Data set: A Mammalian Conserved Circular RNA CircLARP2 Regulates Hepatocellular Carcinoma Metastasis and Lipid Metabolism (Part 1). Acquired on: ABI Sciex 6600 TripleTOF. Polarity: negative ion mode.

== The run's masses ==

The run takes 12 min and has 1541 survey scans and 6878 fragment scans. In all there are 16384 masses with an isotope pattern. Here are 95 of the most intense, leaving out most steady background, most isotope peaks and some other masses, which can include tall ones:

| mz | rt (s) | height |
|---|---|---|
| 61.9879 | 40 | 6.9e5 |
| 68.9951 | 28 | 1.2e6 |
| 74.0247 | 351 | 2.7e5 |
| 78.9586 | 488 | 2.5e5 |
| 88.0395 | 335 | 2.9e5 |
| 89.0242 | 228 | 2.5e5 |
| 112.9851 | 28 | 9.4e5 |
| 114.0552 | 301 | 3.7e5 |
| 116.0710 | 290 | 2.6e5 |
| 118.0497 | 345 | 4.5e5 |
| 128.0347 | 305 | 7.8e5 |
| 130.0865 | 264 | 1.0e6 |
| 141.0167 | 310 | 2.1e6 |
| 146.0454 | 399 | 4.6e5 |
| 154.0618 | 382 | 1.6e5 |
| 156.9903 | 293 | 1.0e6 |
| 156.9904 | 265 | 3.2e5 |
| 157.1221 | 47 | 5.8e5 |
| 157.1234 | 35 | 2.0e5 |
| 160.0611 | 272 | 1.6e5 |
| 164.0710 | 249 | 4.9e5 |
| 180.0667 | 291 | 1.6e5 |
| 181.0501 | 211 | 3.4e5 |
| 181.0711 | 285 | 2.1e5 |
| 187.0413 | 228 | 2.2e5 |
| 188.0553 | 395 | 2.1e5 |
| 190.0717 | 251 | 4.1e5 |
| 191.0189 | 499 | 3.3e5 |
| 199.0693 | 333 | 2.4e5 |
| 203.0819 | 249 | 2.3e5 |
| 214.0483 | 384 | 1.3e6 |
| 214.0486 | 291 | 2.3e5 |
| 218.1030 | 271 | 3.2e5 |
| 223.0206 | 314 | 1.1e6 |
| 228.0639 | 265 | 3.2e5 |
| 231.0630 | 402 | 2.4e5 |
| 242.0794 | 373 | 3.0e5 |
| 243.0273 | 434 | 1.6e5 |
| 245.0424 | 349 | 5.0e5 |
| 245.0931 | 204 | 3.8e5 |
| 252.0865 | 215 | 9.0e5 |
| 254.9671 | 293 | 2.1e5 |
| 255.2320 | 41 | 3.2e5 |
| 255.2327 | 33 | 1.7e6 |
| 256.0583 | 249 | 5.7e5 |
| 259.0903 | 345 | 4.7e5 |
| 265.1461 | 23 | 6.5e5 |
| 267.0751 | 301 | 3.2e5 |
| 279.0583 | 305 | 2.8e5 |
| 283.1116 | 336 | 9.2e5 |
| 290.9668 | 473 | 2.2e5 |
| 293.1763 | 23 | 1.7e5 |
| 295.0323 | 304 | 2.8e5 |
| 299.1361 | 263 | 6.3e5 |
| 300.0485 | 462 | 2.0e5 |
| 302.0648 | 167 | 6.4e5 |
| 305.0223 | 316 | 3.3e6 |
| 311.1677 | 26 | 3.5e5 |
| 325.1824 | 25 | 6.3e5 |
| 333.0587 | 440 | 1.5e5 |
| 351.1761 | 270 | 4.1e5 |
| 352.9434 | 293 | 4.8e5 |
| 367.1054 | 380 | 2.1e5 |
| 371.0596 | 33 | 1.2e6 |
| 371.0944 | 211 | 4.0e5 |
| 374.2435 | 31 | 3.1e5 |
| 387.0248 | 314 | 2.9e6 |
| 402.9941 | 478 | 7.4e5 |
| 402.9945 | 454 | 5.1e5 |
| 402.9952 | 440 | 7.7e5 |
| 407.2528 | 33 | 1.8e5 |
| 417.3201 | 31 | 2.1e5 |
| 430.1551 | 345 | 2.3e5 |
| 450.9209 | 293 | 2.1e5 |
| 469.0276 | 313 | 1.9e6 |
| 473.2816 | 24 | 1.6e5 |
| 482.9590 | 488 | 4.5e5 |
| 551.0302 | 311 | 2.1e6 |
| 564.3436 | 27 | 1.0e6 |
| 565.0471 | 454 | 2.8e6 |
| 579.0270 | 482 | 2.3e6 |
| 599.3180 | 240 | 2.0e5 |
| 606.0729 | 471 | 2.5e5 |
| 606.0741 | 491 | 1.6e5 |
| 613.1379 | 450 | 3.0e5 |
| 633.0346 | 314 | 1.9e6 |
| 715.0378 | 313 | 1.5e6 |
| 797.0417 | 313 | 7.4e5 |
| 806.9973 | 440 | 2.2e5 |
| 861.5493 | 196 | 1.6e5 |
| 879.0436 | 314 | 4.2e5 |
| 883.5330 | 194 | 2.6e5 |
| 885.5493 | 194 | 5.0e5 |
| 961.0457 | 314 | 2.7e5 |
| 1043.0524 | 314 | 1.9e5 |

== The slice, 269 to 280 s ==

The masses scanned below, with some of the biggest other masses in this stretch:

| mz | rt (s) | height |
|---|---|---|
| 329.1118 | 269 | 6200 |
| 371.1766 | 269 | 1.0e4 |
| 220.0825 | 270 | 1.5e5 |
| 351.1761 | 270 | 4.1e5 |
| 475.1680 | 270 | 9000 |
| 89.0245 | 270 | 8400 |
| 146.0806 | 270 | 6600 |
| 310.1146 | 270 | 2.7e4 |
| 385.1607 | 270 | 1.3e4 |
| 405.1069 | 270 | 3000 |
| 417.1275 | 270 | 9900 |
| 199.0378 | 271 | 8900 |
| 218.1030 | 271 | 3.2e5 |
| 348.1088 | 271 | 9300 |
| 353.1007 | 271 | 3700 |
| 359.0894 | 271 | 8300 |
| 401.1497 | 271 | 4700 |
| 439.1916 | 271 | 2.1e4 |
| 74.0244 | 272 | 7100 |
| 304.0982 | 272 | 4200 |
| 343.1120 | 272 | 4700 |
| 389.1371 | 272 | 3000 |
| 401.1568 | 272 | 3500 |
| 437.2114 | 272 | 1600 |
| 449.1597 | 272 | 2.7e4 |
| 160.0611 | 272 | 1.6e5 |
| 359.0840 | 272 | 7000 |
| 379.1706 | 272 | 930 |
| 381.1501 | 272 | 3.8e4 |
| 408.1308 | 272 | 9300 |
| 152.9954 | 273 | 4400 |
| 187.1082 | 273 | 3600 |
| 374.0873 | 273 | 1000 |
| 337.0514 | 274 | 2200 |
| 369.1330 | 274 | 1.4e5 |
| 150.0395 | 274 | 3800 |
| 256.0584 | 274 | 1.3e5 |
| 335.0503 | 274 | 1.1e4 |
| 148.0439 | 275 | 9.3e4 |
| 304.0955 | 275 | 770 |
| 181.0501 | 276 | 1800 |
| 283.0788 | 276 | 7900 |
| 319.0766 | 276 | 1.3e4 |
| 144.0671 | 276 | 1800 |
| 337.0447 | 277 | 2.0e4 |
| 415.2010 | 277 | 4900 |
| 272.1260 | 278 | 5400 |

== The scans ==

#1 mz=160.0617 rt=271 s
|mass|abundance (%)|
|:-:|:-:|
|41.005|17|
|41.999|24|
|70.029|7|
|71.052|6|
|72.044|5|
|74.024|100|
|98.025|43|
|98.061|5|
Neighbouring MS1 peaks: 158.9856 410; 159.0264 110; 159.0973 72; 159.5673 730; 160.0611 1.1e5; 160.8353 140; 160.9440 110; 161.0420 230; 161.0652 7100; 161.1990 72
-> C6H11NO4, [M-H]-, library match (level 2). SMILES OC(=O)C(NC(C)=O)C(C)O.
Peak formulas, by exact mass:
- 98.025 C4H4NO2- (loss of C2H6O2)
- 74.024 C2H4NO2- glycinate
- 72.044 C3H6NO- (loss of C3H4O3)
- 71.052 C4H7O- (loss of C2H3NO3)
- 70.029 C3H4NO- (loss of C3H6O3)
- 41.999 CNO- cyanate
- 41.005 C2HO-

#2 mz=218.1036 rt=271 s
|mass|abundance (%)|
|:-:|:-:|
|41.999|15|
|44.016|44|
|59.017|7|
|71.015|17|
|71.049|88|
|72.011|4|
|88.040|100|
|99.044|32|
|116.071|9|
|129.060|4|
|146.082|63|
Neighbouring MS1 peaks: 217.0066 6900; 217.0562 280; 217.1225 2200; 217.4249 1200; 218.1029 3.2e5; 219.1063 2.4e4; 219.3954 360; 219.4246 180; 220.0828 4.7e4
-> [M-H]-, C9H17NO5, C(O)C(C)(C)C(O)C(=O)NCCC(=O)O, pantothenic acid [level 2]. Compound class: Organooxygen compounds.
Peak formulas, by exact mass:
- 146.082 C6H12NO3- (piece *NC(=O)C(O)C(C)(C)CO)
- 116.071 C5H10NO2-
- 99.044 C5H7O2-
- 88.040 C3H6NO2-
- 71.049 C4H7O- (piece *C(C)(C)CO)
- 71.015 C3H3O2-
- 44.016 CH2NO-
- 41.999 CNO- cyanate

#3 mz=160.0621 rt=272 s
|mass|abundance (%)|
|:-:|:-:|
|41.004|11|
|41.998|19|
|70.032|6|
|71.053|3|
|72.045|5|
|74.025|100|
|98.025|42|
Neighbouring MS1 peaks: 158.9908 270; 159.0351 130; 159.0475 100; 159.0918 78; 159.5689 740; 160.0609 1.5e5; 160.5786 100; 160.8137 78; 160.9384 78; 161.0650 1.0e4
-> C6H11NO4, [M-H]-, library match (level 2). SMILES CC(=O)NC(C(=O)O)C(C)O.
Peak formulas, by exact mass:
- 98.025 C4H4NO2- (loss of C2H6O2)
- 74.025 C2H4NO2- glycinate
- 72.045 C3H6NO- (loss of C3H4O3)
- 41.998 CNO- cyanate
- 41.004 C2HO-

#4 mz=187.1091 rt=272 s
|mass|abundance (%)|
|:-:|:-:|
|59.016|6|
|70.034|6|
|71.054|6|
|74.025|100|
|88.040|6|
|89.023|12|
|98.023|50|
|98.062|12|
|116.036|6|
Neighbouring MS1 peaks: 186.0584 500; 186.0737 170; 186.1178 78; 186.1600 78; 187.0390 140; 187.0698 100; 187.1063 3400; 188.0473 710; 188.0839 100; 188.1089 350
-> Ion C8H15N2O3-, likely [M-H]- of C8H16N2O3; structure open. (p = 0.80). Likely class: Carboxylic acids and derivatives.
Peak formulas, by exact mass:
- 116.036 C4H6NO3- (loss of C4H9N)
- 98.062 C5H8NO- (loss of C3H7NO2)
- 98.023 C4H4NO2- (loss of C4H11NO)
- 89.023 C3H5O3- (loss of C5H10N2)
- 88.040 C3H6NO2- (loss of C5H9NO)
- 74.025 C2H4NO2-

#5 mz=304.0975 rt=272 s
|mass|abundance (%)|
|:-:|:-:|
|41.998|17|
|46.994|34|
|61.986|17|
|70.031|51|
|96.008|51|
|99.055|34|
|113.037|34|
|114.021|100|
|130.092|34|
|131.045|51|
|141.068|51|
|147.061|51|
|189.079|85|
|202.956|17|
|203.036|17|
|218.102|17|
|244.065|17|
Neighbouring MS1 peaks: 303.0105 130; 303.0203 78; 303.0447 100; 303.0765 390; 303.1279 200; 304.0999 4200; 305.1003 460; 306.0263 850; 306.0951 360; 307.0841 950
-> Ion formula C11H18N3O5S-; adduct and structure open. (p = 1.00). Likely class: Carboxylic acids and derivatives.
Peak formulas, by exact mass:
- 244.065 C10H14NO4S- (loss of CH4N2O)
- 218.102 C9H16NO5- (loss of C2H2N2S)
- 141.068 C6H9N2O2-
- 131.045 C4H7N2O3-
- 114.021 C4H4NO3-
- 99.055 C4H7N2O-
- 96.008 C4H2NO2-
- 70.031 C3H4NO-
- 46.994 CH3S-
- 41.998 CNO-

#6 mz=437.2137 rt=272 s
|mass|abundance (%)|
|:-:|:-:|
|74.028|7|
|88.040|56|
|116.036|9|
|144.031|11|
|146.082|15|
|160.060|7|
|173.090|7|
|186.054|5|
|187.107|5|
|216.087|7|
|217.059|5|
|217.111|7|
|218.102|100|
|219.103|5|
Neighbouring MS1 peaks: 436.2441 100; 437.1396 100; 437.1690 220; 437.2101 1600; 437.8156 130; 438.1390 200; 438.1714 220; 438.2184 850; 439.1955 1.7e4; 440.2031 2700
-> Comes out with scan 2, and together they fit one molecule, C9H17NO5, as [M-H]- there and [2M-H]- here. From this scan alone: The ion at 218.102 would be the monomer if this is a proton-bound dimer. By mass alone: 146.082 C6H12NO3-, 88.040 C3H6NO2-. No formula scored well. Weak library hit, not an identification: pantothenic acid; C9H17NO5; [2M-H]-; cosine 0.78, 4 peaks.

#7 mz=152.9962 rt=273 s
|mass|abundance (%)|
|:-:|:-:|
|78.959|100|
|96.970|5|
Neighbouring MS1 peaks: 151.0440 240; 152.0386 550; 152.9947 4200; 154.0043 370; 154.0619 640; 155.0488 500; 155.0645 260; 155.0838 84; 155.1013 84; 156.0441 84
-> Ion formula C3H6O5P-; adduct and structure open. (p = 0.97). Likely class: Organic phosphoric acids and derivatives. A better scan would help confirm this.
Peak formulas, by exact mass:
- 96.970 H2O4P- (loss of C3H4O)
- 78.959 O3P- (loss of C3H6O2)

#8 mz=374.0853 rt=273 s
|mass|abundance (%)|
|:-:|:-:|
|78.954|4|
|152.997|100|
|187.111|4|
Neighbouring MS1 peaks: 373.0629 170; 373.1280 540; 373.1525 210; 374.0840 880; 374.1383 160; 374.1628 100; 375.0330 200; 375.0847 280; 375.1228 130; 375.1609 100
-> Formula candidates: C11H21NO11P-, score 0.47. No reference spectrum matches.

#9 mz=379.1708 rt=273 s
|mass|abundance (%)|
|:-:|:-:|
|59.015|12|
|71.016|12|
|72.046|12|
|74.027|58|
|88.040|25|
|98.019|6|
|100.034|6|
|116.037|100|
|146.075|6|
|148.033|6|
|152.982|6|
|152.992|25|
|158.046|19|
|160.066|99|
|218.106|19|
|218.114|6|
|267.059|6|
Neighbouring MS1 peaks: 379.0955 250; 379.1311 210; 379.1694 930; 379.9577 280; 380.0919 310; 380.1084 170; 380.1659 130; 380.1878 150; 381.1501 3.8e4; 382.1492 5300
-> By mass alone: 88.040 C3H6NO2-, 72.046 C3H6NO-, 59.015 C2H3O2-. No formula scored well. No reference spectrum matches.

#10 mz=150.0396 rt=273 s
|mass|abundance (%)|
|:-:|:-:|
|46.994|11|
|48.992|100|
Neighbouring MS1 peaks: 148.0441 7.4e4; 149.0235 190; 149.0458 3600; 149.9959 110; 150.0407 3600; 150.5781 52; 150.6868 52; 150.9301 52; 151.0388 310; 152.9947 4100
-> Tentative composition C4H8NO5-. A better scan would help confirm this. (p = 0.69).
Structure candidates for C4H9NO5 [M-H]-, most likely first:
- 2-amino-4-(trioxidanyl)butanoic acid, NC(CCOOO)C(=O)O, p=0.30
- none of these, p=0.70

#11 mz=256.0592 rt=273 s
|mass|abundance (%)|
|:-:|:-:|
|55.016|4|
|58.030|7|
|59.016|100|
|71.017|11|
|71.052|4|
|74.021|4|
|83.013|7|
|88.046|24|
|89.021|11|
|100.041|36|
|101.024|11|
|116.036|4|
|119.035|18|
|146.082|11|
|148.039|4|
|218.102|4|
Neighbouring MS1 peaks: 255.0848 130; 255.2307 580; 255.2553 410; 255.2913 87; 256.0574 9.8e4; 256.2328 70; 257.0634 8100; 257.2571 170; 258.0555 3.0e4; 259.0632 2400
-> Ion formula C8H15ClNO6-; adduct and structure open. Some main peaks are unassigned, so the spectrum may be mixed.

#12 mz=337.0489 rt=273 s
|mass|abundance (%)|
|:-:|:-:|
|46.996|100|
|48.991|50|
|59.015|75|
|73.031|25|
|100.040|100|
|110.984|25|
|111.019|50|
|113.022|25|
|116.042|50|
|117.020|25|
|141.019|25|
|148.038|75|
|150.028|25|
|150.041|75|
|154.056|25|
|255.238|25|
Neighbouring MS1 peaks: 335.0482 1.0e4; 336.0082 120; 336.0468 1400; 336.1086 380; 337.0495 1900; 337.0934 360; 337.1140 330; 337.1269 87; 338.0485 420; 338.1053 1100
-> By mass alone: 111.019 C4H3N2O2-, 59.015 C2H3O2-. Formula candidates: C14H13N2O6S-, score 0.24. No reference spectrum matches.

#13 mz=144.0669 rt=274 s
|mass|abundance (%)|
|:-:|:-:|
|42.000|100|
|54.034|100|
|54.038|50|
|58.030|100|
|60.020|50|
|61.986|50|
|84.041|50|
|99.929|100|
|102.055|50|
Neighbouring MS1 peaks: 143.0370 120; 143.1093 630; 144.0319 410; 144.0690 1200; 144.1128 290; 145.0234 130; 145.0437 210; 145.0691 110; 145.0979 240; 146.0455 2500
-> Ion formula C6H10NO3-; adduct and structure open. (p = 0.96).
Peak formulas, by exact mass:
- 102.055 C4H8NO2- (loss of C2H2O)
- 58.030 C2H4NO- (loss of C4H6O2)
- 54.034 C3H4N- (loss of C3H6O3)
- 42.000 CNO-

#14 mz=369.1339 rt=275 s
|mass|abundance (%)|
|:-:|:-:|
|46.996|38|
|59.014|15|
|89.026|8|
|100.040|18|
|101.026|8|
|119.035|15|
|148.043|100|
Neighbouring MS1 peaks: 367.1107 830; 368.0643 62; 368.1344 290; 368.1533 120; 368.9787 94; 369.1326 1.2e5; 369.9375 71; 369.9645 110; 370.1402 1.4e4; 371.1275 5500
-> By mass alone: 59.014 C2H3O2-. Formula candidates: C13H25N2O8S-, score 0.26. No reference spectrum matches.

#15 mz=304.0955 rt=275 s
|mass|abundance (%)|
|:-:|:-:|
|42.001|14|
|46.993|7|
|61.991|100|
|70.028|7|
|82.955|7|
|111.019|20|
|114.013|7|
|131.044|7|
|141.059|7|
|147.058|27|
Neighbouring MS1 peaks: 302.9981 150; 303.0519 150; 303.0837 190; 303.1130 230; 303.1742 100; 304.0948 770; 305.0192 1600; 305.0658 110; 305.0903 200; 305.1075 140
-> Ion formula C11H18N3O5S-; adduct and structure open. A better scan would help confirm this. Some main peaks are unassigned, so the spectrum may be mixed.

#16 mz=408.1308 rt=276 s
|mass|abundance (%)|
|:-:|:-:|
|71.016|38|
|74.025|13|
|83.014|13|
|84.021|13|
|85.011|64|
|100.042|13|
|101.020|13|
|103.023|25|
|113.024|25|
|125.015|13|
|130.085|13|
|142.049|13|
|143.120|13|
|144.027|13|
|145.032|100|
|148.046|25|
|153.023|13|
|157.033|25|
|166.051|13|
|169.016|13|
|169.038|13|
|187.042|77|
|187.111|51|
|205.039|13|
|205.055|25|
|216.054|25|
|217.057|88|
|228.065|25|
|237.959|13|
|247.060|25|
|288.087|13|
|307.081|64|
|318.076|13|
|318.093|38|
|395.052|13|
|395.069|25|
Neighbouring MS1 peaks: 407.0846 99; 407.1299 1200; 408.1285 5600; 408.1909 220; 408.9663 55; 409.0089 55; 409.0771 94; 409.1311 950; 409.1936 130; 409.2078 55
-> Losses from the precursor: C6H12O6 to 228.065. By mass alone: 74.025 C2H4NO2-. No formula scored well. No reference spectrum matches.

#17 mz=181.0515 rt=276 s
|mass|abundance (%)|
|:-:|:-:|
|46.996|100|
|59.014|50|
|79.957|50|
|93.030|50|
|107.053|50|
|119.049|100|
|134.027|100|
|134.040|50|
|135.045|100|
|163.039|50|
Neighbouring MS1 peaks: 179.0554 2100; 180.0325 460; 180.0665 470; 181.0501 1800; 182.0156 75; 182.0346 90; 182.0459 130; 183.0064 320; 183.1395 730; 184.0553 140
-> Ion formula C9H9O4-; adduct and structure open. Some main peaks are unassigned, so the spectrum may be mixed.

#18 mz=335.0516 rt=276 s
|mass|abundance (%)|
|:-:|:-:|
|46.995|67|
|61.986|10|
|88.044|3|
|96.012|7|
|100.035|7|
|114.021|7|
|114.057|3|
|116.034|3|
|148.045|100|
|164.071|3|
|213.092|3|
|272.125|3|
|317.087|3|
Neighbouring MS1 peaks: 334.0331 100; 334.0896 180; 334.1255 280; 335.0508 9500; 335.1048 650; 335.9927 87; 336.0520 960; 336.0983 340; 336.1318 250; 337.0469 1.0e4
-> By mass alone: 114.021 C4H4NO3-. Formula candidates: C15H15N2O3S2-, score 0.21. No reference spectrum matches.

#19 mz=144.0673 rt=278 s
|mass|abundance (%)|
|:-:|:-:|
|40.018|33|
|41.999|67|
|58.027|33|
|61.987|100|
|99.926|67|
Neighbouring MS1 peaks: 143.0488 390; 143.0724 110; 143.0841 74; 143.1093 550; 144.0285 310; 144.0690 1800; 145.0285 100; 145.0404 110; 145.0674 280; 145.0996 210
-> Tentative composition C6H10NO3-. (p = 0.71).
Peak formulas, by exact mass:
- 41.999 CNO-
- 40.018 C2H2N-

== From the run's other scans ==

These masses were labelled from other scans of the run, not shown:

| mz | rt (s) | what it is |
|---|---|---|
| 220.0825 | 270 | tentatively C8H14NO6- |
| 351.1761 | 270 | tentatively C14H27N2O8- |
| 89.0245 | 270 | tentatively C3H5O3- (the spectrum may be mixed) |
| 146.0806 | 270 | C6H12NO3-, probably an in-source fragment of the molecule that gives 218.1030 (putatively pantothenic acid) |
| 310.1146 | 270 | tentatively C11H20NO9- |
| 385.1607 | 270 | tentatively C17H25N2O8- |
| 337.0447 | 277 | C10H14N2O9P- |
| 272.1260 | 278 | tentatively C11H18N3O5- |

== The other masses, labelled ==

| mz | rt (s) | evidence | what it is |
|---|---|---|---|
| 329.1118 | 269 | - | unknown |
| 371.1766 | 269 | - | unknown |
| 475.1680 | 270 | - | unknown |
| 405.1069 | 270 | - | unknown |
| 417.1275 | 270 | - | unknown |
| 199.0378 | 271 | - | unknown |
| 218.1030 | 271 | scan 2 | putatively pantothenic acid, C9H17NO5 [M-H]- |
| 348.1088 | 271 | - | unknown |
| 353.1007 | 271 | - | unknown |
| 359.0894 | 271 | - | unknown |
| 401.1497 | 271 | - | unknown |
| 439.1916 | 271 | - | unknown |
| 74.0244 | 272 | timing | probably an in-source fragment of the molecule that gives 160.0611 (putatively CC(=O)NC(C(=O)O)C(C)O) |
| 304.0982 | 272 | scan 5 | C11H18N3O5S- |
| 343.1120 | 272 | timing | probably [2M+Na-2H]- of the molecule that gives 160.0611 (putatively CC(=O)NC(C(=O)O)C(C)O) |
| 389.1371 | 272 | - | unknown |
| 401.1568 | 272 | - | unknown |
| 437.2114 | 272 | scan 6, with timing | probably [2M-H]- of the molecule that gives 218.1030 (putatively pantothenic acid) |
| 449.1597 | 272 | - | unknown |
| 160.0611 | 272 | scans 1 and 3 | putatively CC(=O)NC(C(=O)O)C(C)O, C6H11NO4 [M-H]- |
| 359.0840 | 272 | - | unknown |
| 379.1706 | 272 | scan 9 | unknown |
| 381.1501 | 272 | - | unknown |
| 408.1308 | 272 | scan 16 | unknown |
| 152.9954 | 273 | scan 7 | probably C3H6O5P- |
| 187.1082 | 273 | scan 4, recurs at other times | probably C8H16N2O3 [M-H]- (perhaps background, or a peak's tail) |
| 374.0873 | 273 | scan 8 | unknown |
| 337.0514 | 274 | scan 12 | unknown |
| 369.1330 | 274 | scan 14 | unknown |
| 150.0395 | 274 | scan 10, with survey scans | probably an isotope peak of 148.0439, and not the ion that its scan alone suggests |
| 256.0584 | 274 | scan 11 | probably C8H15ClNO6- (the spectrum may be mixed) |
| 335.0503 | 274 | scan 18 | unknown |
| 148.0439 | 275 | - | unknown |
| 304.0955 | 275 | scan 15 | probably C11H18N3O5S- (the spectrum may be mixed) |
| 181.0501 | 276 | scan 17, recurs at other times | probably C9H9O4- (the spectrum may be mixed) (perhaps background, or a peak's tail) |
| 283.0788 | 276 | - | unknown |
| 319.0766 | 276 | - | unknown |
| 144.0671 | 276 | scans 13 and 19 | C6H10NO3- |
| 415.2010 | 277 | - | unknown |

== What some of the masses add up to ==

- At 271 s, 3 masses probably come from one molecule, putatively pantothenic acid (C9H17NO5): 218.1030 [M-H]-, 437.2114 [2M-H]- and 146.0806 fragment.
- At 272 s, 3 masses probably come from one molecule, putatively CC(=O)NC(C(=O)O)C(C)O (C6H11NO4): 160.0611 [M-H]-, 343.1120 [2M+Na-2H]- and 74.0244 fragment.